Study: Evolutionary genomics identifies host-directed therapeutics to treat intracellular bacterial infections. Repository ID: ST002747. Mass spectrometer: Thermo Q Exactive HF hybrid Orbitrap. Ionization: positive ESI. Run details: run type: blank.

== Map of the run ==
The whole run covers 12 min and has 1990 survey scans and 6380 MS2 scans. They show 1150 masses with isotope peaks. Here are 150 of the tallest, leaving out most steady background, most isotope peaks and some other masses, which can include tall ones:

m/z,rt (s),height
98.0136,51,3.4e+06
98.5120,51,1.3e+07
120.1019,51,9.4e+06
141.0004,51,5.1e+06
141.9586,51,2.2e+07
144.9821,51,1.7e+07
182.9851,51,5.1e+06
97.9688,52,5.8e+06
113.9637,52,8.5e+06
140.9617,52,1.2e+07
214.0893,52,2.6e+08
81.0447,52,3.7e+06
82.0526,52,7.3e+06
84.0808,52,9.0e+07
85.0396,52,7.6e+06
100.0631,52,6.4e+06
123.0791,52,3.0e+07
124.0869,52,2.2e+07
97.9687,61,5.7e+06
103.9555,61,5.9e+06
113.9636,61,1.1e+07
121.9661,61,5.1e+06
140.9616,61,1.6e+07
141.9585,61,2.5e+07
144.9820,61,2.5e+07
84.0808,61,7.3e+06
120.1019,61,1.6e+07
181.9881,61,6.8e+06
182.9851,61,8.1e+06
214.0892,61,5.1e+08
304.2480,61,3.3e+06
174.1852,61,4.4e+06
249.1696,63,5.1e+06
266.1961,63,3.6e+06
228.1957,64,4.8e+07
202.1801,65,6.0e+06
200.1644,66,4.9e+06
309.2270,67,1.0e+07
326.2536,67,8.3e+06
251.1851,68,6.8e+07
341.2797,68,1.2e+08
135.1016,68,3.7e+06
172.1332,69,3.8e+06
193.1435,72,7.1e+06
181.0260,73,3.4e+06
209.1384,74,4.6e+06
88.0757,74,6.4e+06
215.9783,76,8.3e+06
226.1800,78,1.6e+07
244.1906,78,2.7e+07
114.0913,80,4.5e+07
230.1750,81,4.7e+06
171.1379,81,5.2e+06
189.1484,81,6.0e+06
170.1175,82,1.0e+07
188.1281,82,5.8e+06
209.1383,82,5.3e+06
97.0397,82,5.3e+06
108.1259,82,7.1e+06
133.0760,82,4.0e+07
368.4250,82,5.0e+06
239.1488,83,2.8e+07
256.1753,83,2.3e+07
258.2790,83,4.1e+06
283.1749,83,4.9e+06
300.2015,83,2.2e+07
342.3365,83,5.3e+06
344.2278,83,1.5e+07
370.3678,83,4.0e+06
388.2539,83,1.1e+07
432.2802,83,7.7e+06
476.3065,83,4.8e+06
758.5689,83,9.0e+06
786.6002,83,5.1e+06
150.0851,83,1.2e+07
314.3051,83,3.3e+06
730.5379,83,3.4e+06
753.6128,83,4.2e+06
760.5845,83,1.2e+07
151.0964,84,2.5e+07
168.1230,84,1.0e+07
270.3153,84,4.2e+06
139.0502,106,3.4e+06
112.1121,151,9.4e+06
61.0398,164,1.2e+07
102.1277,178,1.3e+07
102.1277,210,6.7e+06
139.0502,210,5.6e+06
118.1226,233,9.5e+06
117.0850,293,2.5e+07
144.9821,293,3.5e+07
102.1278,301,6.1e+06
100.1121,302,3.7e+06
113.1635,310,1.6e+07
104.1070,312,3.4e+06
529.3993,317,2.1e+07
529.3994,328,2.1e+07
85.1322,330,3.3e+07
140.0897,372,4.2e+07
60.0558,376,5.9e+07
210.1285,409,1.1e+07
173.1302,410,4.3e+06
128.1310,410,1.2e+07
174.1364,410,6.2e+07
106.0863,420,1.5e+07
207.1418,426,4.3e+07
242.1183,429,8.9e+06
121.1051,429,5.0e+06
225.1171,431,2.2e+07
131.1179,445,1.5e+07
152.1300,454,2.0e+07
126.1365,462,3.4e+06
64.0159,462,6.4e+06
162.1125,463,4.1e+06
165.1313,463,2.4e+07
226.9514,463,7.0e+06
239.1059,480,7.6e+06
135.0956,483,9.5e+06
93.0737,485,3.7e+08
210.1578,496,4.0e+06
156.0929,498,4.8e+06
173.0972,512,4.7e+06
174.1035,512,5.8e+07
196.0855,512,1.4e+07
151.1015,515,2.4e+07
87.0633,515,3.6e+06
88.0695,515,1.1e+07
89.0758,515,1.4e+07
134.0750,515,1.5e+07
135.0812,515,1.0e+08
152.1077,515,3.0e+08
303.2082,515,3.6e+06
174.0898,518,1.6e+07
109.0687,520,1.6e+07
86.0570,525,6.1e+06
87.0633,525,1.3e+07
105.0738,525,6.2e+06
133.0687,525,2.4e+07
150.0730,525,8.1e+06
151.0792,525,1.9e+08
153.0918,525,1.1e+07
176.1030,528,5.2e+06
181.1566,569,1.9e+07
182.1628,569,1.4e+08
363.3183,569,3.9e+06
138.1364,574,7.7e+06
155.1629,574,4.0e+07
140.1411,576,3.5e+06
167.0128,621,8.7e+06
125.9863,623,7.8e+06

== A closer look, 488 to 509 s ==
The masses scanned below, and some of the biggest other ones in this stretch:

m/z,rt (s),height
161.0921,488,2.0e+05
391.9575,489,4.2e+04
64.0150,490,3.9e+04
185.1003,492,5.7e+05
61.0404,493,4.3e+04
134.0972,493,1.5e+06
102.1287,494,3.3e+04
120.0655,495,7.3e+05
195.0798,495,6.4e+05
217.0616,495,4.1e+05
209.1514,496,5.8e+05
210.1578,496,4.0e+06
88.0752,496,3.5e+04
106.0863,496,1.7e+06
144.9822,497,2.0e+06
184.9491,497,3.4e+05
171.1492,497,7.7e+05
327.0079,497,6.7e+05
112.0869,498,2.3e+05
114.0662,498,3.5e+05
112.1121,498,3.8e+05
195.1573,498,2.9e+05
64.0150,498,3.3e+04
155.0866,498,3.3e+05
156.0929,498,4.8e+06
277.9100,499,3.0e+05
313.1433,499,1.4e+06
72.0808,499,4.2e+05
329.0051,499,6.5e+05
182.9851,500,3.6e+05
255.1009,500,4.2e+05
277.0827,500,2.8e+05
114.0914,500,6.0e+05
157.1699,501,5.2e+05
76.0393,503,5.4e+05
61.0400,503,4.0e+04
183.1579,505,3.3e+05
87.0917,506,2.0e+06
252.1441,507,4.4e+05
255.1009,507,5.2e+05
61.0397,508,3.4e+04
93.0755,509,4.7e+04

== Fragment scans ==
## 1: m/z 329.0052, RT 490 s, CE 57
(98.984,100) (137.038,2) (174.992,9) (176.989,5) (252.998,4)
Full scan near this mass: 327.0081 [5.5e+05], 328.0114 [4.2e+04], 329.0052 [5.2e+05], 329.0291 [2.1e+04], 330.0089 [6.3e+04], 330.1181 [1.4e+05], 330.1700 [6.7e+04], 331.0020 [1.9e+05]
Tentative composition C9H19Cl3O4P+. The selected precursor is its M+2 isotope peak. Confidence 0.78.

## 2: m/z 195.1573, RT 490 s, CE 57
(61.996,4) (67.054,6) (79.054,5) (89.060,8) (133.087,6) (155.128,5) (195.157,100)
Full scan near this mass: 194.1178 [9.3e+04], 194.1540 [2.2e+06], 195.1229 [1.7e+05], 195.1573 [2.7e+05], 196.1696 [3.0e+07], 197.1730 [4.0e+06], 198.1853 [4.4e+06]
The ion is C12H20NO+. The selected precursor is its M+1 isotope peak.

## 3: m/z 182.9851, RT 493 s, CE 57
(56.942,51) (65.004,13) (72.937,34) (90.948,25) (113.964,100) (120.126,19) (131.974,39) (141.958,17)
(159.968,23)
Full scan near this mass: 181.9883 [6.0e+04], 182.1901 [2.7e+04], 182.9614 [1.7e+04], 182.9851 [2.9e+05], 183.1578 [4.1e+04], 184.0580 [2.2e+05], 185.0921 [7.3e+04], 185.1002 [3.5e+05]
Likely inorganic or metal-containing ion. Confidence 0.80.

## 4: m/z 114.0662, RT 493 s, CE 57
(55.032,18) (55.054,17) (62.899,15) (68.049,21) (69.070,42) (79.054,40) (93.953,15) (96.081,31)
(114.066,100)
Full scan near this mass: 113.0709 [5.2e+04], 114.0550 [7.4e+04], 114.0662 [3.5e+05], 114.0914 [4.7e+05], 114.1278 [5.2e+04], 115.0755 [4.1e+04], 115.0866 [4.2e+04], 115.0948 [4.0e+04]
C4H8N3O+; most likely C4H7N3O as [M+H]+. No structure assigned. The spectrum may be mixed.

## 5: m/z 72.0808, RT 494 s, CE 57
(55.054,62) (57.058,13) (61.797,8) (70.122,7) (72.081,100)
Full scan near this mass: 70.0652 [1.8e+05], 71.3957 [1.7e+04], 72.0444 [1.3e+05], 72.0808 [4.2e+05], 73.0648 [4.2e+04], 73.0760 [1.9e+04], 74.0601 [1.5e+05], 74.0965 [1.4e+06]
The ion is C4H10N+. Possibly formed in the source. Confidence 1.00.
Assigned peaks: 55.054 C4H7+ (NH3 lost) | 72.081 C4H10N+ (precursor)

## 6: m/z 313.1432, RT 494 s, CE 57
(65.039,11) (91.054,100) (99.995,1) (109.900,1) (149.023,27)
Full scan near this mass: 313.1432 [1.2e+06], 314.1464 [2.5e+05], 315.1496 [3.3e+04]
Likely Benzyl butyl phthalate, CCCCOC(=O)c1ccccc1C(=O)OCc1ccccc1 or a close isomer (C19H20O4, [M+H]+). Confidence 0.85.
Assigned peaks: 65.039 C5H5+ | 91.054 C7H7+ | 149.023 C8H5O3+ (C11H16O lost)

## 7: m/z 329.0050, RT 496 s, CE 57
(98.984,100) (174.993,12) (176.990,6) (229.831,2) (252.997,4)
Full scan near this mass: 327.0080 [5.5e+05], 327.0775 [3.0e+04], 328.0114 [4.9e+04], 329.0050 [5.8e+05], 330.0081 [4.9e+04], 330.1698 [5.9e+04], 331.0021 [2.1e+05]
Tentative composition C9H19Cl3O4P+. The selected precursor is its M+2 isotope peak. Confidence 0.89.

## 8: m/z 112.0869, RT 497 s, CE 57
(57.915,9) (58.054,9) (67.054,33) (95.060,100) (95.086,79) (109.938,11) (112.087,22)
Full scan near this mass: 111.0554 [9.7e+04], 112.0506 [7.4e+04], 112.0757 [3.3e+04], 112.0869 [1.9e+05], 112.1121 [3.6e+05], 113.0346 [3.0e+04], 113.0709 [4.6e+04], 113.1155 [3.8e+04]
C5H10N3+; most likely C5H9N3 as [M+H]+. No structure assigned. The spectrum may be mixed.

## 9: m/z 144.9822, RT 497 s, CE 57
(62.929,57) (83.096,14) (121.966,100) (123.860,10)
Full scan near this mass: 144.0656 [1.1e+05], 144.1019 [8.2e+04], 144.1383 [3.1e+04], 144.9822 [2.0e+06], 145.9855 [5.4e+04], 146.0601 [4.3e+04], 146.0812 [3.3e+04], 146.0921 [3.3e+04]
Likely inorganic or metal-containing ion. Confidence 0.65.

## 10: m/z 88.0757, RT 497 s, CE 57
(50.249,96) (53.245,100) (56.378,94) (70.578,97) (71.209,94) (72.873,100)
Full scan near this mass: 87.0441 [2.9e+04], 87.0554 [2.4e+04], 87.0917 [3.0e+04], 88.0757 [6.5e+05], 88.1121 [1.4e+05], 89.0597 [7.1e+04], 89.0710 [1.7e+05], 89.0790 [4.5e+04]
The ion is C4H10NO+. A better scan would help confirm this. Some main peaks are unassigned, so the spectrum may be mixed.

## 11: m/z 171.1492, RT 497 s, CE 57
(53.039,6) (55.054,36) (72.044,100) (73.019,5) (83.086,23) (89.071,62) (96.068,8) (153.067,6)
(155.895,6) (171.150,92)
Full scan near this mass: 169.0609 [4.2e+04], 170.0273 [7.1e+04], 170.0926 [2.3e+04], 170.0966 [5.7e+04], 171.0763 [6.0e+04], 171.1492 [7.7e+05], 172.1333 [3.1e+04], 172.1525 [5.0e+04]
C9H19N2O+; most likely C9H18N2O as [M+H]+. No structure assigned. Confidence 0.88.
Assigned peaks: 53.039 C4H5+ (C5H14N2O lost) | 55.054 C4H7+ (C5H12N2O lost) | 72.044 C3H6NO+ (C6H13N lost) | 83.086 C6H11+ (C3H8N2O lost) | 89.071 C3H9N2O+ (C6H10 lost) | 171.150 C9H19N2O+ (precursor)
Ranked candidates for C9H18N2O [M+H]+: 3-Cyclohexyl-1,1-dimethylurea, CN(C)C(=O)NC1CCCCC1 0.27 | not listed 0.73

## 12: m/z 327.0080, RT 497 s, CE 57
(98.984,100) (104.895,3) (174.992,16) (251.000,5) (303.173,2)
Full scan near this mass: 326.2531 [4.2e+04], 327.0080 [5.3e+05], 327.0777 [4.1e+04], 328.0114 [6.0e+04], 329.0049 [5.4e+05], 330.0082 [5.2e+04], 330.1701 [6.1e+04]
Tentative composition C9H19Cl3O4P+. Confidence 0.88. Class: Organic phosphoric acids and derivatives.

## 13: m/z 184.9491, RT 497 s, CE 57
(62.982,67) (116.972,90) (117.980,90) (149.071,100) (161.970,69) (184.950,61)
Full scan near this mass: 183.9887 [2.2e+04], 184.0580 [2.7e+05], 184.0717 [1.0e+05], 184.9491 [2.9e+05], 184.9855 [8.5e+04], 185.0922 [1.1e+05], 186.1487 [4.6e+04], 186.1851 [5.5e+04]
Likely inorganic or metal-containing ion. Confidence 0.65.

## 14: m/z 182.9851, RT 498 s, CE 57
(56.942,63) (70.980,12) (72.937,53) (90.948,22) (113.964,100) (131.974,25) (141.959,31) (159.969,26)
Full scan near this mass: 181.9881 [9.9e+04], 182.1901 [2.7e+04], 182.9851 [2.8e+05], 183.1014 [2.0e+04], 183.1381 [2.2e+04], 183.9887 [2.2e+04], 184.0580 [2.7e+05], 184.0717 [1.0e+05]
Likely inorganic or metal-containing ion. Confidence 0.80.

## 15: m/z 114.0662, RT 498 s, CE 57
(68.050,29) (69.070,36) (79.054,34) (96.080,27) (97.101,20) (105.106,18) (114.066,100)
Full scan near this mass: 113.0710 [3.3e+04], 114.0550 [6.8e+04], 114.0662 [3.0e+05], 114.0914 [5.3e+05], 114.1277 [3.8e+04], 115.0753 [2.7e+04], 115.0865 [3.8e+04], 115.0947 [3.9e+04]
Tentative composition C4H8N3O+. The spectrum may be mixed.

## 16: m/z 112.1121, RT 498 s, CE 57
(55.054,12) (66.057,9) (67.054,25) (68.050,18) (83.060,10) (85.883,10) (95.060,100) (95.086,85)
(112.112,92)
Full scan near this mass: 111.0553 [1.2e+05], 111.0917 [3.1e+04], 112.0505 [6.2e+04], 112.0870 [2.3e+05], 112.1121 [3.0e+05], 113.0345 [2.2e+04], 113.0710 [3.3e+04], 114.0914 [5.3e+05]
The ion is C7H14N+. Confidence 1.00.
Assigned peaks: 55.054 C4H7+ (C3H7N lost) | 67.054 C5H7+ (C2H7N lost) | 68.050 C4H6N+ (C3H8 lost) | 95.086 C7H11+ (NH3 lost) | 112.112 C7H14N+ (precursor)

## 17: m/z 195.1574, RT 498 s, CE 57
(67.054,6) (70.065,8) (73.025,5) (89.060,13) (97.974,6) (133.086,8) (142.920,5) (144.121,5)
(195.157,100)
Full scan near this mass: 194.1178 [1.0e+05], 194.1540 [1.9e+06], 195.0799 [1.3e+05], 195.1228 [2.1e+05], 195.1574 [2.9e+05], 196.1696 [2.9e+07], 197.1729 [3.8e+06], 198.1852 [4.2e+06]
The ion is C12H20NO+. The selected precursor is its M+1 isotope peak. The spectrum may be mixed.

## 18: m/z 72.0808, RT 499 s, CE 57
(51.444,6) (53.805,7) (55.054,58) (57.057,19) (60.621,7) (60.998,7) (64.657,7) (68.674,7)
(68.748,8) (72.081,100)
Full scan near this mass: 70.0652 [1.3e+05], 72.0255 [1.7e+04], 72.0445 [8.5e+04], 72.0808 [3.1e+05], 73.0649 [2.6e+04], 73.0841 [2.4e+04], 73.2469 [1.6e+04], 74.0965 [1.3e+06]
The ion is C4H10N+. Possibly formed in the source.

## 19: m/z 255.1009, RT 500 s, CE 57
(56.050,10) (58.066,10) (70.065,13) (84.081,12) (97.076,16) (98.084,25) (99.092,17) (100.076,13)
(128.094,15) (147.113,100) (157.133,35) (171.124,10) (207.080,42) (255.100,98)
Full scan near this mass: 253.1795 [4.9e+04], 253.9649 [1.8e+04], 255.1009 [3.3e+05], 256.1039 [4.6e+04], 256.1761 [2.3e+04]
Tentative composition C8H19N2O5S+. Confidence 0.61.
Assigned peaks: 56.050 C3H6N+ (C5H13NO5S lost) | 58.066 C3H8N+ (C5H11NO5S lost) | 70.065 C4H8N+ (C4H11NO5S lost) | 84.081 C5H10N+ (C3H9NO5S lost) | 97.076 C5H9N2+ | 99.092 C5H11N2+ (C3H8O5S lost) | 100.076 C5H10NO+ (C3H9NO4S lost) | 147.113 C6H15N2O2+ (C2H4O3S lost) | 157.133 C8H17N2O+ (H2O4S lost) | 207.080 C7H15N2O3S+ (CH4O2 lost) | 255.100 C8H19N2O5S+ (precursor)
Ranked candidates for C8H18N2O5S [M+H]+: O=S(=O)(O)CC[N+]1([O-])CCN(CCO)CC1 (in silico) 0.16 | not listed 0.84

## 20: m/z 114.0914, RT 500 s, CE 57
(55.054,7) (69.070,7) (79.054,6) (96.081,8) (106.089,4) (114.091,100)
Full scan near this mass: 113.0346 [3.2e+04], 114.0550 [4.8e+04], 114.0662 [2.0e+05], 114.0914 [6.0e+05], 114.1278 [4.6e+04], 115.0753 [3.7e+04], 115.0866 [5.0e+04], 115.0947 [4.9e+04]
The ion is C6H12NO+. Confidence 1.00.
Assigned peaks: 55.054 C4H7+ (C2H5NO lost) | 69.070 C5H9+ (CH3NO lost) | 79.054 C6H7+ (H2O + NH3 lost) | 96.081 C6H10N+ (H2O lost) | 114.091 C6H12NO+ (precursor)

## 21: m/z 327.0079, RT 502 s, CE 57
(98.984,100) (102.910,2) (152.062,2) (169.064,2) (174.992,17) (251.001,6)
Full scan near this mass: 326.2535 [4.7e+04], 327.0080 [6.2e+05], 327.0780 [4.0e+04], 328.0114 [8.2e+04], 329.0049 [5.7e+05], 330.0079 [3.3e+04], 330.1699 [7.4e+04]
Tentative composition C9H19Cl3O4P+. Confidence 0.88.

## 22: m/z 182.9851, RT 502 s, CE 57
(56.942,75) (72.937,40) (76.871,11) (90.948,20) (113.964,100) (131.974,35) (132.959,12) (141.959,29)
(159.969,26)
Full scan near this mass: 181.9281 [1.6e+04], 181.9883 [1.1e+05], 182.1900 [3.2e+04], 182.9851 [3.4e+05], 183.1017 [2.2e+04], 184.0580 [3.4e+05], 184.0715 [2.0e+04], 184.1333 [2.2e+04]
Likely inorganic or metal-containing ion. Confidence 0.80.

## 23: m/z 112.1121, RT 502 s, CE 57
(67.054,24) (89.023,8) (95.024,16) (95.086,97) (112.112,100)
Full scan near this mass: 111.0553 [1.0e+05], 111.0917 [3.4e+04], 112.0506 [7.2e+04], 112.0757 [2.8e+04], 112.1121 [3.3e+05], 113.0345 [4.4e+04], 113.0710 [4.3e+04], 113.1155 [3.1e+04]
The ion is C7H14N+. Confidence 1.00.
Assigned peaks: 67.054 C5H7+ (C2H7N lost) | 95.086 C7H11+ (NH3 lost) | 112.112 C7H14N+ (precursor)

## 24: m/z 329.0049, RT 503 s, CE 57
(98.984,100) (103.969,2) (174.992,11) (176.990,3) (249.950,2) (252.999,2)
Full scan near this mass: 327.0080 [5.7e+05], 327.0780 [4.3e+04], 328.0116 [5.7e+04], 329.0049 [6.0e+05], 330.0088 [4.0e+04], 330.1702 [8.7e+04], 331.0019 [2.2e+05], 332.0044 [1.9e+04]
Tentative composition C9H19Cl3O4P+. The selected precursor is its M+2 isotope peak. Confidence 0.89.

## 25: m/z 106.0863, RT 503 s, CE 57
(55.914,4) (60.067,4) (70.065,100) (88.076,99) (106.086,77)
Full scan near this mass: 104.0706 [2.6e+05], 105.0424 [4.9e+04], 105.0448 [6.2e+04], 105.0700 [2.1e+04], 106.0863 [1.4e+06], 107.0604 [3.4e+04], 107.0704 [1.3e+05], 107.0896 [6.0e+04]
C4H12NO2+; most likely C4H11NO2 as [M+H]+. No structure assigned. Confidence 0.98.
Assigned peaks: 70.065 C4H8N+ (2 H2O lost) | 88.076 C4H10NO+ (H2O lost) | 106.086 C4H12NO2+ (precursor)
Ranked candidates for C4H11NO2 [M+H]+: Diethanolamine, OCCNCCO 0.07 | 1-[hydroxy(methyl)amino]propan-2-ol, CC(O)CN(C)O 0.07 | 1-aminobutane-1,3-diol, CC(O)CC(N)O 0.05 | 1-(methylamino)propane-2,2-diol, CNCC(C)(O)O 0.04 | 2-(methylamino)propane-1,1-diol, CNC(C)C(O)O 0.03 | not listed 0.74

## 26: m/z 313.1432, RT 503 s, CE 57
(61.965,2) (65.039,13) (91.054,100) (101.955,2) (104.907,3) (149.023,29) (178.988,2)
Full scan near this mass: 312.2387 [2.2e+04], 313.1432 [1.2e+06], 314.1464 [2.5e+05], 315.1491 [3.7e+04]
Likely Benzyl butyl phthalate, CCCCOC(=O)c1ccccc1C(=O)OCc1ccccc1 or a close isomer (C19H20O4, [M+H]+). Confidence 0.85. Class: Benzene and substituted derivatives.
Assigned peaks: 65.039 C5H5+ | 91.054 C7H7+ | 149.023 C8H5O3+ (C11H16O lost)

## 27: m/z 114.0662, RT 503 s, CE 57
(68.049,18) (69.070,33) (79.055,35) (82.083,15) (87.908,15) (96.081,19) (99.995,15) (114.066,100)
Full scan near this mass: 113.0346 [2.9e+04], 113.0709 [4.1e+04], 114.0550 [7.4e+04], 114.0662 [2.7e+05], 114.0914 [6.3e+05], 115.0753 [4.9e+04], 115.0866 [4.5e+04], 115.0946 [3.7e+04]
Tentative composition C4H8N3O+. The spectrum may be mixed.

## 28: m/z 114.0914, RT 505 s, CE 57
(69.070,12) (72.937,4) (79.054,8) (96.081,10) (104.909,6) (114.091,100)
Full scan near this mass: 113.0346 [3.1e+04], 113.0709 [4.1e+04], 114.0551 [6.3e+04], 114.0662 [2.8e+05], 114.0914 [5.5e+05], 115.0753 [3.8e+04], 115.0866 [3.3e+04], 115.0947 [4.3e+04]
The ion is C6H12NO+. Confidence 1.00.
Assigned peaks: 69.070 C5H9+ (CH3NO lost) | 79.054 C6H7+ (H2O + NH3 lost) | 96.081 C6H10N+ (H2O lost) | 114.091 C6H12NO+ (precursor)

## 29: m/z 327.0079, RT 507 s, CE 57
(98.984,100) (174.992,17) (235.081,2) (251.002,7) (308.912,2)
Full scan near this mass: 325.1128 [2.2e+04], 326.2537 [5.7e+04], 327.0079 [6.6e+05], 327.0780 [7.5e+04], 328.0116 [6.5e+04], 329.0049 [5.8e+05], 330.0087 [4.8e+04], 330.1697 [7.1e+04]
Tentative composition C9H19Cl3O4P+. Confidence 0.80.
Ranked candidates for C9H18Cl3O4P [M+H]+: Tris(2-chloropropyl) phosphate, CC(Cl)COP(=O)(OCC(C)Cl)OCC(C)Cl 0.39 | Tris(1-chloro-2-propyl)phosphate, CC(CCl)OP(=O)(OC(C)CCl)OC(C)CCl 0.17 | bis(1-chloropropan-2-yl) 2-chloropropyl phosphate, CC(Cl)COP(=O)(OC(C)CCl)OC(C)CCl 0.06 | 1-chloropropan-2-yl bis(2-chloropropyl) phosphate, CC(Cl)COP(=O)(OCC(C)Cl)OC(C)CCl 0.04 | Tris(3-chloropropyl) phosphate, O=P(OCCCCl)(OCCCCl)OCCCCl 0.04 | not listed 0.30

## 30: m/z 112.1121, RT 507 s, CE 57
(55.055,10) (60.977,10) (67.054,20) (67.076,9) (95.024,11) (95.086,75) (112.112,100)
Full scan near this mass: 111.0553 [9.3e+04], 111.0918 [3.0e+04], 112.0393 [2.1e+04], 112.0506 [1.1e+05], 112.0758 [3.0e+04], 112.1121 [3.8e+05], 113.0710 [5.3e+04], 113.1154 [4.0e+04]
The ion is C7H14N+. Confidence 1.00.
Assigned peaks: 55.055 C4H7+ (C3H7N lost) | 67.054 C5H7+ (C2H7N lost) | 95.086 C7H11+ (NH3 lost) | 112.112 C7H14N+ (precursor)

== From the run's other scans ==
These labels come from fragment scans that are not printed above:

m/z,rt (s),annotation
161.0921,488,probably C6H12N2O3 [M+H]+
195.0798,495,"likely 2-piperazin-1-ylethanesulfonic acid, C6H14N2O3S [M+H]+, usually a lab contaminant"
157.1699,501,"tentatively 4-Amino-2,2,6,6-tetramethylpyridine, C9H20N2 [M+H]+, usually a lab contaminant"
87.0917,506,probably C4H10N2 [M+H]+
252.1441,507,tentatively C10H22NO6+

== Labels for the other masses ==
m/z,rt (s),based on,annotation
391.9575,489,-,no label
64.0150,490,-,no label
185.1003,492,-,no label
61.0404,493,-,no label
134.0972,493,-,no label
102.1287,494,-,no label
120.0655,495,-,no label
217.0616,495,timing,"probably [M+Na]+ of the molecule that gives 195.0798 (likely 2-piperazin-1-ylethanesulfonic acid), usually a lab contaminant"
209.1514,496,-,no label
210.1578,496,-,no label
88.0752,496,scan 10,probably C4H10NO+ (the spectrum may be mixed)
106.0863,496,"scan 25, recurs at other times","probably C4H11NO2 [M+H]+ (perhaps background, or a peak's tail)"
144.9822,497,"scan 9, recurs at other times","probably an inorganic or metal-containing ion (perhaps background, or a peak's tail)"
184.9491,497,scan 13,probably an inorganic or metal-containing ion
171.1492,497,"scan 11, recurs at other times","probably C9H18N2O [M+H]+ (perhaps background, or a peak's tail)"
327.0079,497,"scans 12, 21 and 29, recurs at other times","tentatively C9H19Cl3O4P+ (perhaps background, or a peak's tail)"
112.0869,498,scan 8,probably C5H9N3 [M+H]+ (the spectrum may be mixed)
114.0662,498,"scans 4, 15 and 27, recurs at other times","probably C4H7N3O [M+H]+ (the spectrum may be mixed) (perhaps background, or a peak's tail)"
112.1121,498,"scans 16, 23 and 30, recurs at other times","C7H14N+ (perhaps background, or a peak's tail)"
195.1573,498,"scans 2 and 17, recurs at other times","perhaps an isotope peak of C12H20NO+ (perhaps background, or a peak's tail)"
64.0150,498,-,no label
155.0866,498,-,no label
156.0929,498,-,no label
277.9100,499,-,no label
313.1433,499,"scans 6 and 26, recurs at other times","likely Benzyl butyl phthalate or an isomer, C19H20O4 [M+H]+, usually a lab contaminant (perhaps background, or a peak's tail)"
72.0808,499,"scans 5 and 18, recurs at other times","C4H10N+ (perhaps background, or a peak's tail)"
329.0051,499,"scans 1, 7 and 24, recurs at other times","perhaps an isotope peak of C9H19Cl3O4P+ (perhaps background, or a peak's tail)"
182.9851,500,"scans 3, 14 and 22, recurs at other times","probably an inorganic or metal-containing ion (perhaps background, or a peak's tail)"
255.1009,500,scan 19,tentatively C8H19N2O5S+
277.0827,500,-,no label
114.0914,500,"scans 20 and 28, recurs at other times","C6H12NO+ (perhaps background, or a peak's tail)"
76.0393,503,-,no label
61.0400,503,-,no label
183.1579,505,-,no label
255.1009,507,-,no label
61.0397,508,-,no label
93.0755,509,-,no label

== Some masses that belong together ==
- At 495 s, 2 masses probably come from one molecule, likely 2-piperazin-1-ylethanesulfonic acid (C6H14N2O3S), usually a lab contaminant: 195.0798 [M+H]+ and 217.0616 [M+Na]+.